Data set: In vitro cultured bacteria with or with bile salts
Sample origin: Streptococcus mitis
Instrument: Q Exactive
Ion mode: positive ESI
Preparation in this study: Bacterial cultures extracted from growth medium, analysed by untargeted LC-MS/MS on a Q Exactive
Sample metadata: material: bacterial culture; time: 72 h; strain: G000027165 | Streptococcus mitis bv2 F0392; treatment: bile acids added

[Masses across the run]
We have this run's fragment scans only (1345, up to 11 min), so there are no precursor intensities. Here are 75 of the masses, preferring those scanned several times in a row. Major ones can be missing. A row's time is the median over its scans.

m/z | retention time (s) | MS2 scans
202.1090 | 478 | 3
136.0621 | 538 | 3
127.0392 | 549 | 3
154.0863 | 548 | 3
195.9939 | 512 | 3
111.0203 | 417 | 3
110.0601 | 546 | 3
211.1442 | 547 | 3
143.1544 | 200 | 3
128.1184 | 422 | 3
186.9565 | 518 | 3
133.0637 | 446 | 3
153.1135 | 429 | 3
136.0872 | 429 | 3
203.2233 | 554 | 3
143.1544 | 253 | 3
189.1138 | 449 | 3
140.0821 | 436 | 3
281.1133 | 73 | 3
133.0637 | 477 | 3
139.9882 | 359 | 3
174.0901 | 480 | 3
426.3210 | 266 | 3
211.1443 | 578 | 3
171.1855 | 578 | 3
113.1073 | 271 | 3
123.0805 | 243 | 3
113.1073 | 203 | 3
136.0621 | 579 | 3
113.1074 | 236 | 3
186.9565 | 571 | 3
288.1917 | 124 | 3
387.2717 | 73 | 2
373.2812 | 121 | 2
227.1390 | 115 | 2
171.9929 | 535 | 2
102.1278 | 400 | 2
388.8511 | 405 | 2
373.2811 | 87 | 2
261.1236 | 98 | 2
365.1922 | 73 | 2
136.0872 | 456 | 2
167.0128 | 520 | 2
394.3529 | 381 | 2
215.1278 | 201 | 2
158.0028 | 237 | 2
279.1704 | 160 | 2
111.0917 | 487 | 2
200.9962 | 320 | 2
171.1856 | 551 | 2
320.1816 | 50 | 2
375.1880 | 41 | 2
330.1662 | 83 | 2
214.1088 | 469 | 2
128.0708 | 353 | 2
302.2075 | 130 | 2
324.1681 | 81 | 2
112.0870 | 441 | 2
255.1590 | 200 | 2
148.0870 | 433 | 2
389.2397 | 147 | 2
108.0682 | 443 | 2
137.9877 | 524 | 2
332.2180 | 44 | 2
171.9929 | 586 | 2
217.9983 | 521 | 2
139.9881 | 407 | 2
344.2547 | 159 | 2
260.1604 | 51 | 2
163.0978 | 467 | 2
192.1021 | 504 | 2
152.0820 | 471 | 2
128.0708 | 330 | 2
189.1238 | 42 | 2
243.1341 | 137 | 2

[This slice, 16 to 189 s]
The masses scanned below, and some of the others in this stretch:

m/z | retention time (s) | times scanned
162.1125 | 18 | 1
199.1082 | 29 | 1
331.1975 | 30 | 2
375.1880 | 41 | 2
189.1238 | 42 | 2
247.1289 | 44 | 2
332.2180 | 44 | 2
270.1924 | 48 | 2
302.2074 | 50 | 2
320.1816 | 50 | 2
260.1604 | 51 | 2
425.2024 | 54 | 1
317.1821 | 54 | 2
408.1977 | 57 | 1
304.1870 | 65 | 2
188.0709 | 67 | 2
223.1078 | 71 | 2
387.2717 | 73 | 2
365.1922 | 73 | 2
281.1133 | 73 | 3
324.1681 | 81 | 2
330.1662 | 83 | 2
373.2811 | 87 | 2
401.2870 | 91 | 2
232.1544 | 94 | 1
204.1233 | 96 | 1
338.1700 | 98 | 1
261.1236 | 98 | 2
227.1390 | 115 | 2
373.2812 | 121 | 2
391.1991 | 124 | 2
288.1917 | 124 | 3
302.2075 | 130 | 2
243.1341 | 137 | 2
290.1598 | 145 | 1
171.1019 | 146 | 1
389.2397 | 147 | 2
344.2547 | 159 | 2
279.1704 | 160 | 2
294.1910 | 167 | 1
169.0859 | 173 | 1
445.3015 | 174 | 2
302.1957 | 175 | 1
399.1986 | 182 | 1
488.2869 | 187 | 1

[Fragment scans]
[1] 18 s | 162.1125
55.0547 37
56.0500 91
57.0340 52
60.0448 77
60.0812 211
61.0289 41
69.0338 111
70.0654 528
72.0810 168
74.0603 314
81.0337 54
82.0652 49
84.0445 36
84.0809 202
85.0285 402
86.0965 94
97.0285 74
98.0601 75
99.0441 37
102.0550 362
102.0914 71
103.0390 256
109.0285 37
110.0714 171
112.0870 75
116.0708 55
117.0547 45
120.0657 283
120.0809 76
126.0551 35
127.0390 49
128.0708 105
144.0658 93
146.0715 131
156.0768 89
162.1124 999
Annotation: Composition C7H16NO3+; not identified further. A better scan would help confirm this. (p = 0.98).
Fragment ions:
m/z 55.0547 C4H7+
m/z 56.0500 C3H6N+
m/z 57.0340 C3H5O+
m/z 60.0448 C2H6NO+
m/z 60.0812 C3H10N+
m/z 61.0289 C2H5O2+
m/z 69.0338 C4H5O+
m/z 70.0654 C4H8N+
m/z 72.0810 C4H10N+
m/z 74.0603 C3H8NO+
m/z 81.0337 C5H5O+
m/z 82.0652 C5H8N+
m/z 84.0445 C4H6NO+
m/z 84.0809 C5H10N+
m/z 85.0285 C4H5O2+
m/z 86.0965 C5H12N+
m/z 98.0601 C5H8NO+
m/z 99.0441 C5H7O2+
m/z 102.0550 C4H8NO2+
m/z 102.0914 C5H12NO+
m/z 103.0390 C4H7O3+
m/z 116.0708 C5H10NO2+
m/z 117.0547 C5H9O3+
m/z 120.0657 C4H10NO3+
m/z 128.0708 C6H10NO2+
m/z 162.1124 precursor

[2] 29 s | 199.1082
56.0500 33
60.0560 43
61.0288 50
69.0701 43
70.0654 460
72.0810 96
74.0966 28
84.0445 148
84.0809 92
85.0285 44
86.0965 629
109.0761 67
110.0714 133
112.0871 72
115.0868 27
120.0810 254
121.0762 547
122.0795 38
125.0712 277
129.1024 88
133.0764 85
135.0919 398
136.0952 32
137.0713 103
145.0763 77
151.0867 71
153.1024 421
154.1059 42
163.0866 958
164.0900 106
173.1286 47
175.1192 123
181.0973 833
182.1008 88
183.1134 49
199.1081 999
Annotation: Ion C9H15N2O3+, likely [M+H]+ of C9H14N2O3; structure open. (p = 0.93). Likely class: Diazines.
Candidates for C9H14N2O3 [M+H]+, with the chance of each:
2-Methyl-3-(2',3',4'-trihydroxybutyl)pyrazine, Cc1nccnc1CC(O)C(O)CO 0.26
4-(6-methylpyrazin-2-yl)butane-1,2,3-triol, Cc1cncc(CC(O)C(O)CO)n1 0.22
none of these 0.52
Fragment ions:
m/z 61.0288 C2H5O2+
m/z 69.0701 C5H9+
m/z 70.0654 C4H8N+
m/z 72.0810 C4H10N+
m/z 84.0445 C4H6NO+
m/z 84.0809 C5H10N+
m/z 85.0285 C4H5O2+
m/z 86.0965 C5H12N+
m/z 109.0761 C6H9N2+
m/z 120.0810 C8H10N+
m/z 121.0762 C7H9N2+
m/z 125.0712 C6H9N2O+
m/z 129.1024 C6H13N2O+
m/z 133.0764 C8H9N2+
m/z 135.0919 C8H11N2+
m/z 137.0713 C7H9N2O+
m/z 145.0763 C9H9N2+
m/z 151.0867 C8H11N2O+
m/z 153.1024 C8H13N2O+
m/z 163.0866 C9H11N2O+
m/z 181.0973 C9H13N2O2+
m/z 199.1081 precursor

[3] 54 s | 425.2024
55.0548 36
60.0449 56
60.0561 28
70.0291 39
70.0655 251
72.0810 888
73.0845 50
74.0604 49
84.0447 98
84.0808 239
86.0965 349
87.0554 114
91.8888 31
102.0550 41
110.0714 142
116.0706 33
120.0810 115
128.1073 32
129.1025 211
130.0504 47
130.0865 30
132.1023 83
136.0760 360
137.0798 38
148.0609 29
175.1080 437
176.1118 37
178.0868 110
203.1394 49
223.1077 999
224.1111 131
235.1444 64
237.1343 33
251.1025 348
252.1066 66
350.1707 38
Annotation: Ion C19H29N4O7+, likely [M+H]+ of C19H28N4O7; structure open. (p = 0.97).
Candidates for C19H28N4O7 [M+H]+, with the chance of each:
CC(C)C(NC(=O)C(Cc1ccc(O)cc1)NC(=O)C(N)CO)C(=O)NCC(=O)O (in silico) 0.20
none of these 0.80
Fragment ions:
m/z 60.0449 C2H6NO+
m/z 70.0655 C4H8N+
m/z 72.0810 C4H10N+
m/z 74.0604 C3H8NO+
m/z 84.0447 C4H6NO+
m/z 84.0808 C5H10N+
m/z 86.0965 C5H12N+
m/z 87.0554 C3H7N2O+
m/z 102.0550 C4H8NO2+
m/z 110.0714 C5H8N3+
m/z 120.0810 C8H10N+
m/z 129.1025 C6H13N2O+
m/z 130.0504 C5H8NO3+
m/z 132.1023 C6H14NO2+
m/z 136.0760 C8H10NO+
m/z 175.1080 C7H15N2O3+
m/z 178.0868 C10H12NO2+
m/z 203.1394 C9H19N2O3+
m/z 223.1077 C11H15N2O3+
m/z 235.1444 C13H19N2O2+
m/z 251.1025 C12H15N2O4+

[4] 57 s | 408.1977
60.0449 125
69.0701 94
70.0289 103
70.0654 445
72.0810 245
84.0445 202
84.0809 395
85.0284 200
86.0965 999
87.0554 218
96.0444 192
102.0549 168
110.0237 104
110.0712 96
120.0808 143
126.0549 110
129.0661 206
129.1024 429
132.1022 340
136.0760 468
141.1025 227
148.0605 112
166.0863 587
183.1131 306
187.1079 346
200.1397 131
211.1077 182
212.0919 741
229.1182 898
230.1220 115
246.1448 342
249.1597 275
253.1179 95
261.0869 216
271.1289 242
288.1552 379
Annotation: Ion C16H30N3O9+, likely [M+H]+ of C16H29N3O9; structure open. (p = 0.94).
Candidates for C16H29N3O9 [M+H]+, with the chance of each:
CC(C)CC(NC(=O)C(N)CC(=O)NC1OC(CO)C(O)C(O)C1O)C(=O)O (in silico) 0.11
CCC(C)C(NC(=O)C(N)CC(=O)NC1OC(CO)C(O)C(O)C1O)C(=O)O (in silico) 0.04
none of these 0.85
Fragment ions:
m/z 60.0449 C2H6NO+
m/z 69.0701 C5H9+
m/z 70.0289 C3H4NO+
m/z 70.0654 C4H8N+
m/z 72.0810 C4H10N+
m/z 84.0445 C4H6NO+
m/z 84.0809 C5H10N+
m/z 85.0284 C4H5O2+
m/z 86.0965 C5H12N+
m/z 87.0554 C3H7N2O+
m/z 96.0444 C5H6NO+
m/z 102.0549 C4H8NO2+
m/z 110.0237 C5H4NO2+
m/z 110.0712 C5H8N3+
m/z 120.0808 C8H10N+
m/z 126.0549 C6H8NO2+
m/z 129.0661 C5H9N2O2+
m/z 129.1024 C6H13N2O+
m/z 132.1022 C6H14NO2+
m/z 136.0760 C8H10NO+
m/z 141.1025 C7H13N2O+
m/z 148.0605 C5H10NO4+
m/z 166.0863 C9H12NO2+
m/z 183.1131 C9H15N2O2+
m/z 187.1079 C8H15N2O3+
m/z 200.1397 C9H18N3O2+
m/z 211.1077 C10H15N2O3+
m/z 212.0919 C10H14NO4+
m/z 229.1182 C10H17N2O4+
m/z 246.1448 C10H20N3O4+
m/z 249.1597 C14H21N2O2+
m/z 261.0869 C13H13N2O4+
m/z 271.1289 C12H19N2O5+
m/z 288.1552 C12H22N3O5+

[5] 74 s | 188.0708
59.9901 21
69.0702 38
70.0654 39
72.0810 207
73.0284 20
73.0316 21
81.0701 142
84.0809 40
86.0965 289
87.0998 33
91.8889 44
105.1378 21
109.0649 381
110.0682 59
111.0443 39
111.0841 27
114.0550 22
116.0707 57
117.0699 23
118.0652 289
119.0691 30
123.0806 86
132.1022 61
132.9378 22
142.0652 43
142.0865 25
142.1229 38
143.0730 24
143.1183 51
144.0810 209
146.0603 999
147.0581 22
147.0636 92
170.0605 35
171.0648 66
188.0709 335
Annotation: Composition C11H10NO2+; not identified further. (p = 1.00).
Fragment ions:
m/z 118.0652 C8H8N+
m/z 142.0652 C10H8N+
m/z 144.0810 C10H10N+
m/z 146.0603 C9H8NO+
m/z 188.0709 precursor

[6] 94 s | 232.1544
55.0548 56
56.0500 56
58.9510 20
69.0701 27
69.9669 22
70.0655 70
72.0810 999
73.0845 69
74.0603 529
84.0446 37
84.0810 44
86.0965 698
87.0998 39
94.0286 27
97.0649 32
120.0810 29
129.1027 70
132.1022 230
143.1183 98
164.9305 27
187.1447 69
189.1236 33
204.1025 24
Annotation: Composition C11H22NO4+; not identified further. (p = 1.00). Likely class: Carboxylic acids and derivatives.
Fragment ions:
m/z 55.0548 C4H7+
m/z 56.0500 C3H6N+
m/z 70.0655 C4H8N+
m/z 72.0810 C4H10N+
m/z 74.0603 C3H8NO+
m/z 84.0810 C5H10N+
m/z 86.0965 C5H12N+
m/z 132.1022 C6H14NO2+

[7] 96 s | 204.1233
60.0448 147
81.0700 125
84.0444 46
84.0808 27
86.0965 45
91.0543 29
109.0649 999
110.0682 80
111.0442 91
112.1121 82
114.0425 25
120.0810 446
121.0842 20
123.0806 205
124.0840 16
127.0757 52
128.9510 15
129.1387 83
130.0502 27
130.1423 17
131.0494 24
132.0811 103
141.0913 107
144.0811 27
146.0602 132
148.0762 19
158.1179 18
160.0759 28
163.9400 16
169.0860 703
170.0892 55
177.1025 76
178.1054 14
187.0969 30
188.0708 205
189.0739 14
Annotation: Composition C9H18NO4+; not identified further. (p = 1.00).
Fragment ions:
m/z 81.0700 C6H9+
m/z 109.0649 C7H9O+
m/z 111.0442 C6H7O2+
m/z 123.0806 C8H11O+
m/z 127.0757 C7H11O2+
m/z 141.0913 C8H13O2+
m/z 169.0860 C9H13O3+

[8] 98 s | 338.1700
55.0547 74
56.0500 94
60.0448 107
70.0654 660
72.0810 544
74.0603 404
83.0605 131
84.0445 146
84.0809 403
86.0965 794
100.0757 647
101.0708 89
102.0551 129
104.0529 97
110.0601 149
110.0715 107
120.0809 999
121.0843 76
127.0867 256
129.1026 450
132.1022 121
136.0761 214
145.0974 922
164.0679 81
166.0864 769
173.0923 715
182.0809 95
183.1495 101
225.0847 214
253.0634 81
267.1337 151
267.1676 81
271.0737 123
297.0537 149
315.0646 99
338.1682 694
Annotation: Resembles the [M+H]+ spectrum of Glu-Val-Phe (CC(C)C(NC(=O)C(N)CCC(=O)O)C(=O)NC(Cc1ccccc1)C(=O)O, m/z 394.1973); the precursor differs by -C3H4O. (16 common, 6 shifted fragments) Formula C16H23N3O5, [M+H]+. The link is tentative.
Fragment ions:
m/z 55.0547 C4H7+
m/z 56.0500 C3H6N+
m/z 60.0448 C2H6NO+
m/z 70.0654 C4H8N+
m/z 72.0810 C4H10N+
m/z 74.0603 C3H8NO+
m/z 84.0445 C4H6NO+
m/z 84.0809 C5H10N+
m/z 86.0965 C5H12N+
m/z 100.0757 C5H10NO+
m/z 102.0551 C4H8NO2+
m/z 110.0601 C6H8NO+
m/z 110.0715 C5H8N3+
m/z 120.0809 C8H10N+
m/z 127.0867 C6H11N2O+
m/z 129.1026 C6H13N2O+
m/z 136.0761 C8H10NO+
m/z 145.0974 C6H13N2O2+
m/z 166.0864 C9H12NO2+
m/z 173.0923 C7H13N2O3+
m/z 338.1682 precursor

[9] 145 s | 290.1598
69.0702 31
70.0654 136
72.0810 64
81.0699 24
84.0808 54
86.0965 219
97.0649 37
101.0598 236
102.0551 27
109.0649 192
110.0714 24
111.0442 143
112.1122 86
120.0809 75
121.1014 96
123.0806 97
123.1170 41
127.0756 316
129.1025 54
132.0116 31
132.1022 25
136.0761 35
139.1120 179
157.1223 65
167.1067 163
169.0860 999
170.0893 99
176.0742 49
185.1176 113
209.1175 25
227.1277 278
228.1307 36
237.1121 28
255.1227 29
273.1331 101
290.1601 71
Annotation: Composition C13H24NO6+; not identified further. (p = 0.99).
Fragment ions:
m/z 101.0598 C5H9O2+
m/z 109.0649 C7H9O+
m/z 111.0442 C6H7O2+
m/z 121.1014 C9H13+
m/z 123.0806 C8H11O+
m/z 123.1170 C9H15+
m/z 127.0756 C7H11O2+
m/z 139.1120 C9H15O+
m/z 157.1223 C9H17O2+
m/z 167.1067 C10H15O2+
m/z 169.0860 C9H13O3+
m/z 185.1176 C10H17O3+
m/z 227.1277 C12H19O4+
m/z 273.1331 C13H21O6+
m/z 290.1601 precursor

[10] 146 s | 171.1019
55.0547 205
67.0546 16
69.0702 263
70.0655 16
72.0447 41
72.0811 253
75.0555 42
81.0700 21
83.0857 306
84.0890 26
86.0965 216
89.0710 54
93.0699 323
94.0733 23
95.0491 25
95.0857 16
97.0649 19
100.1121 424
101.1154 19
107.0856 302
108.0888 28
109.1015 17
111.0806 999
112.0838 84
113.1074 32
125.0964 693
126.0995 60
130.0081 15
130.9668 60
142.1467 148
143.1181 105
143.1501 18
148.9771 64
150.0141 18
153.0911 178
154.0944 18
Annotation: Neutral losses: H2O to 153.0911, CH2O2 to 125.0964, C2H4O2 to 111.0806, CH2O2 + H2O to 107.0856. Low-mass fragments fit 125.0964 C8H13O+, 111.0806 C7H11O+, 107.0856 C8H11+, 93.0699 C7H9+, 83.0857 C6H11+, 69.0702 C5H9+, 55.0547 C4H7+.

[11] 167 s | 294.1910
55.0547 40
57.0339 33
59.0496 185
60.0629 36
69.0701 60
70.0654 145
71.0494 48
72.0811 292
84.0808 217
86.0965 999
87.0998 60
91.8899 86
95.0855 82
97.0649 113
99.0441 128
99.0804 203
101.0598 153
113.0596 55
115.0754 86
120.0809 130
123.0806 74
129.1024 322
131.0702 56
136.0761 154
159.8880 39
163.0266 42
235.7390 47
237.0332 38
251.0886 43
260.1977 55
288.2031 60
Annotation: Best ion formula, uncertain: C13H28NO6+. (p = 0.89).
Fragment ions:
m/z 59.0496 C3H7O+
m/z 69.0701 C5H9+
m/z 71.0494 C4H7O+
m/z 95.0855 C7H11+
m/z 97.0649 C6H9O+
m/z 99.0441 C5H7O2+
m/z 99.0804 C6H11O+
m/z 101.0598 C5H9O2+
m/z 113.0596 C6H9O2+
m/z 115.0754 C6H11O2+
m/z 123.0806 C8H11O+
m/z 131.0702 C6H11O3+

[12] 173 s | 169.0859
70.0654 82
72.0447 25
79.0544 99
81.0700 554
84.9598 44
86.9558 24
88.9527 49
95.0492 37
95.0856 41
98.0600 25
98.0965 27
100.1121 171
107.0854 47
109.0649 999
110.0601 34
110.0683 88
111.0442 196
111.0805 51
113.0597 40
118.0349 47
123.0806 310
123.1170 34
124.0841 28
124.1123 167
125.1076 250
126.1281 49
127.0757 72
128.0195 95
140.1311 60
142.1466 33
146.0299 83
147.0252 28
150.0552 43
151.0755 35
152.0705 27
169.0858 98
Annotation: Ion C9H13O3+, likely [M+H]+ of C9H12O3; structure open. (p = 0.80).
Candidates for C9H12O3 [M+H]+, with the chance of each:
3-methyl-2-(3-oxobutyl)-2H-furan-5-one, CC(=O)CCC1OC(=O)C=C1C 0.04
3,5-dimethyl-5-(2-oxopropyl)furan-2-one, CC(=O)CC1(C)C=C(C)C(=O)O1 0.04
CC(=O)CCC1=C(C)COC1=O (in silico) 0.04
none of these 0.88
Fragment ions:
m/z 79.0544 C6H7+
m/z 81.0700 C6H9+
m/z 95.0856 C7H11+
m/z 107.0854 C8H11+
m/z 109.0649 C7H9O+
m/z 111.0442 C6H7O2+
m/z 111.0805 C7H11O+
m/z 113.0597 C6H9O2+
m/z 123.0806 C8H11O+
m/z 127.0757 C7H11O2+
m/z 169.0858 precursor

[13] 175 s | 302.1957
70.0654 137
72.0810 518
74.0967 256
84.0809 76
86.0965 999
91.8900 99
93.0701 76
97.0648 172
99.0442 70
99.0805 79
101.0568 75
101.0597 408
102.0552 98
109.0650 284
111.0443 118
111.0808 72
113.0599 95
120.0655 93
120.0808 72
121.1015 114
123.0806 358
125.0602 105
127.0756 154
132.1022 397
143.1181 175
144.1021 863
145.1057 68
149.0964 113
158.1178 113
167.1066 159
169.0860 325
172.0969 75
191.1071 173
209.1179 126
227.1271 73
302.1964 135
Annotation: Best ion formula, uncertain: C15H28NO5+. Another ion of the same compound would help confirm this. (p = 0.58).
Fragment ions:
m/z 70.0654 C4H8N+
m/z 72.0810 C4H10N+
m/z 74.0967 C4H12N+
m/z 84.0809 C5H10N+
m/z 86.0965 C5H12N+
m/z 93.0701 C7H9+
m/z 97.0648 C6H9O+
m/z 99.0442 C5H7O2+
m/z 99.0805 C6H11O+
m/z 101.0597 C5H9O2+
m/z 102.0552 C4H8NO2+
m/z 109.0650 C7H9O+
m/z 111.0443 C6H7O2+
m/z 111.0808 C7H11O+
m/z 113.0599 C6H9O2+
m/z 120.0655 C4H10NO3+
m/z 120.0808 C8H10N+
m/z 121.1015 C9H13+
m/z 123.0806 C8H11O+
m/z 125.0602 C7H9O2+
m/z 127.0756 C7H11O2+
m/z 132.1022 C6H14NO2+
m/z 144.1021 C7H14NO2+
m/z 149.0964 C10H13O+
m/z 158.1178 C8H16NO2+
m/z 167.1066 C10H15O2+
m/z 169.0860 C9H13O3+
m/z 172.0969 C8H14NO3+
m/z 191.1071 C12H15O2+
m/z 209.1179 C12H17O3+
m/z 227.1271 C12H19O4+
m/z 302.1964 precursor

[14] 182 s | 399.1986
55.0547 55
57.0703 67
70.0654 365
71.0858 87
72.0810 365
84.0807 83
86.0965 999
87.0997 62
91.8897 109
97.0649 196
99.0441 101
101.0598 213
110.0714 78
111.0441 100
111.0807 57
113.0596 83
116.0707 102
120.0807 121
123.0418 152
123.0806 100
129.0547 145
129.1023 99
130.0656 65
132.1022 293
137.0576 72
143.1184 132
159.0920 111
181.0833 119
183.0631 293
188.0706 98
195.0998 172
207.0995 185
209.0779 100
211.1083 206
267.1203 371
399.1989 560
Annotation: Low-mass fragments fit 159.0920 C10H11N2+, 143.1184 C7H15N2O+, 132.1022 C6H14NO2+, 130.0656 C9H8N+, 129.1023 C6H13N2O+, 129.0547 C6H9O3+, 123.0806 C8H11O+, 120.0807 C8H10N+, 116.0707 C5H10NO2+, 113.0596 C6H9O2+, 111.0807 C7H11O+, 111.0441 C6H7O2+, 110.0714 C5H8N3+, 101.0598 C5H9O2+, 99.0441 C5H7O2+, 97.0649 C6H9O+, 86.0965 C5H12N+, 84.0807 C5H10N+, 72.0810 C4H10N+, 71.0858 C5H11+, 70.0654 C4H8N+, 57.0703 C4H9+, 55.0547 C4H7+. Formula candidates: C16H27N6O6+ 0.36.

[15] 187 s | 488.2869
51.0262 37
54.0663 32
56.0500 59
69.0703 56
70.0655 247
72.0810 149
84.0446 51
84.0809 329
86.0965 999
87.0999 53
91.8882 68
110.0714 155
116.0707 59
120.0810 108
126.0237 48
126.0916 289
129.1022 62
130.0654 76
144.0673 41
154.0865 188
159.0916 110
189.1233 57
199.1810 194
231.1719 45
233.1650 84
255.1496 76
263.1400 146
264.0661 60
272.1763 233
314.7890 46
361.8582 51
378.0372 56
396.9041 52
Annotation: Ion C25H38N5O5+, likely [M+H]+ of C25H37N5O5; structure open. (p = 0.91). Likely class: Polypeptides. A better scan would help confirm this.
Fragment ions:
m/z 56.0500 C3H6N+
m/z 69.0703 C5H9+
m/z 70.0655 C4H8N+
m/z 72.0810 C4H10N+
m/z 84.0446 C4H6NO+
m/z 84.0809 C5H10N+
m/z 86.0965 C5H12N+
m/z 110.0714 C5H8N3+
m/z 116.0707 C5H10NO2+
m/z 120.0810 C8H10N+
m/z 126.0916 C7H12NO+
m/z 129.1022 C6H13N2O+
m/z 130.0654 C9H8N+
m/z 154.0865 C8H12NO2+
m/z 159.0916 C10H11N2+
m/z 189.1233 C8H17N2O3+
m/z 199.1810 C11H23N2O+
m/z 233.1650 C14H21N2O+
m/z 255.1496 C16H19N2O+
m/z 263.1400 C14H19N2O3+
m/z 264.0661 C16H10NO3+
m/z 272.1763 C16H22N3O+

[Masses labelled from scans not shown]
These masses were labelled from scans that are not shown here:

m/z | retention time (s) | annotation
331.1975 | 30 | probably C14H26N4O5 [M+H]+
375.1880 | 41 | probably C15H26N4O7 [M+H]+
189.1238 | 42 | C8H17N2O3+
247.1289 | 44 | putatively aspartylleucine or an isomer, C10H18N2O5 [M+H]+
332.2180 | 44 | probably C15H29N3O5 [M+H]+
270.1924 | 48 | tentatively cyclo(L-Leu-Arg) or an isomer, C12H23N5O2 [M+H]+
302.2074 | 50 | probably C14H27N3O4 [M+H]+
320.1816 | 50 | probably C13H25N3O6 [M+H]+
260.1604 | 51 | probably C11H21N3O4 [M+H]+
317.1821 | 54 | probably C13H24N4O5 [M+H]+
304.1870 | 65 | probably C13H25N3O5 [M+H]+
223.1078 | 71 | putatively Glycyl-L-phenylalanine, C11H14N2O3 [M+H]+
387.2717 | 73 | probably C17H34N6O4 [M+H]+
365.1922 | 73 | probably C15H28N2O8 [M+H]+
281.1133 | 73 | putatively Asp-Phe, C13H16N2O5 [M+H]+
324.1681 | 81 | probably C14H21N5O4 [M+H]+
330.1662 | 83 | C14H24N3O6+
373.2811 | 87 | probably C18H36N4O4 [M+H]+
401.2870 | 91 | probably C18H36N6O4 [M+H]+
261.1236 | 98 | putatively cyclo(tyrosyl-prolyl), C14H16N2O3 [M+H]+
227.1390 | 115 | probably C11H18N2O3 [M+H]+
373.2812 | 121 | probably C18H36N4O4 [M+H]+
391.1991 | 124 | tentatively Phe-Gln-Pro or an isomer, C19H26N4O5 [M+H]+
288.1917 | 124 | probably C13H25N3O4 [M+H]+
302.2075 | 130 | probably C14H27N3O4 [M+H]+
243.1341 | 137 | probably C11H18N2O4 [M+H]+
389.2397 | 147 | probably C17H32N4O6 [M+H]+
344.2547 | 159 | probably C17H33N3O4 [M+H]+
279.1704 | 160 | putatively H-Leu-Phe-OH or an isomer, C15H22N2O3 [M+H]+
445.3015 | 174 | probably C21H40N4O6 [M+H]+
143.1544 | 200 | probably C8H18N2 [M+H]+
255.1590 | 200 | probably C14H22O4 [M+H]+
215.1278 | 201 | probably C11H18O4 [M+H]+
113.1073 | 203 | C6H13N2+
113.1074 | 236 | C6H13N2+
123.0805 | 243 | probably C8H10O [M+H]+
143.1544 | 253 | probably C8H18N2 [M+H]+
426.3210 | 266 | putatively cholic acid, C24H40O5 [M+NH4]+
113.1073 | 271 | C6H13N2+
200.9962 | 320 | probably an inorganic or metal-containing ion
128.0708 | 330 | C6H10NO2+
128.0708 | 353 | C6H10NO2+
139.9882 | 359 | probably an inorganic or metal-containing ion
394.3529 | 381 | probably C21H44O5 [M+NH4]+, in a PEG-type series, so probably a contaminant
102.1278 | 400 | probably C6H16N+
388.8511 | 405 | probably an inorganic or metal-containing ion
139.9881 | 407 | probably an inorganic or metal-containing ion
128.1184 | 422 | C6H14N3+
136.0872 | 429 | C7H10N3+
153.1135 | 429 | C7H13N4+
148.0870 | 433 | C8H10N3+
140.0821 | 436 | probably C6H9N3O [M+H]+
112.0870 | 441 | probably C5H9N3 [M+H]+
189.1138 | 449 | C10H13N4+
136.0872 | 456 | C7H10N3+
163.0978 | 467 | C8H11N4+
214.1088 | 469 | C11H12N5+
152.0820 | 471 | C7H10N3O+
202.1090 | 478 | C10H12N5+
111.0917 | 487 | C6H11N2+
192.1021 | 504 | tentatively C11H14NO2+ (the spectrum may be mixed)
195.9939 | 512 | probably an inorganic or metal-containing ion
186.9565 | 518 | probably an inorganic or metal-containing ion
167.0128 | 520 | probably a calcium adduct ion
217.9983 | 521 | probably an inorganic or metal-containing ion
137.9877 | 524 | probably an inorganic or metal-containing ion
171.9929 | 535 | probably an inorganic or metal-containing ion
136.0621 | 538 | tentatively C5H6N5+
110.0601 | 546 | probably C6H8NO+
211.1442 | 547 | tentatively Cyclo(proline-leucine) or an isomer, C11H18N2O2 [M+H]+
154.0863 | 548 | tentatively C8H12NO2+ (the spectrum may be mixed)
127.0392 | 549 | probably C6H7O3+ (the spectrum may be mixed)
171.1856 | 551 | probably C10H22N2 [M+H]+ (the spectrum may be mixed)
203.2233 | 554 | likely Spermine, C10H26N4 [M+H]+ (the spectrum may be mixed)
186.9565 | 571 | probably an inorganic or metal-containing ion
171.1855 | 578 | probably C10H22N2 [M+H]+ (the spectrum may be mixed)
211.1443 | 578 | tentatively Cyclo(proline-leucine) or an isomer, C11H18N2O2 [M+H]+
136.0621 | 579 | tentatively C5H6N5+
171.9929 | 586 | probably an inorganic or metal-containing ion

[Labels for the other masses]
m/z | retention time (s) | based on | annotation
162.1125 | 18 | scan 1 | probably C7H16NO3+
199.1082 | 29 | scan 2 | probably C9H14N2O3 [M+H]+
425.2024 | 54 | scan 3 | probably C19H28N4O7 [M+H]+
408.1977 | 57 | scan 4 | probably C16H29N3O9 [M+H]+
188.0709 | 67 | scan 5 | C11H10NO2+
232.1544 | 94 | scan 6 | C11H22NO4+
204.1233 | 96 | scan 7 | C9H18NO4+
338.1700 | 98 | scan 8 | probably C16H23N3O5 [M+H]+
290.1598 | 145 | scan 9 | C13H24NO6+
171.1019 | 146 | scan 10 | unassigned
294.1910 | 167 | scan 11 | tentatively C13H28NO6+
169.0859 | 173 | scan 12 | probably C9H12O3 [M+H]+
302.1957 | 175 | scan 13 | tentatively C15H28NO5+
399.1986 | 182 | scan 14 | unassigned
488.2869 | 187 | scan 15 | probably C25H37N5O5 [M+H]+
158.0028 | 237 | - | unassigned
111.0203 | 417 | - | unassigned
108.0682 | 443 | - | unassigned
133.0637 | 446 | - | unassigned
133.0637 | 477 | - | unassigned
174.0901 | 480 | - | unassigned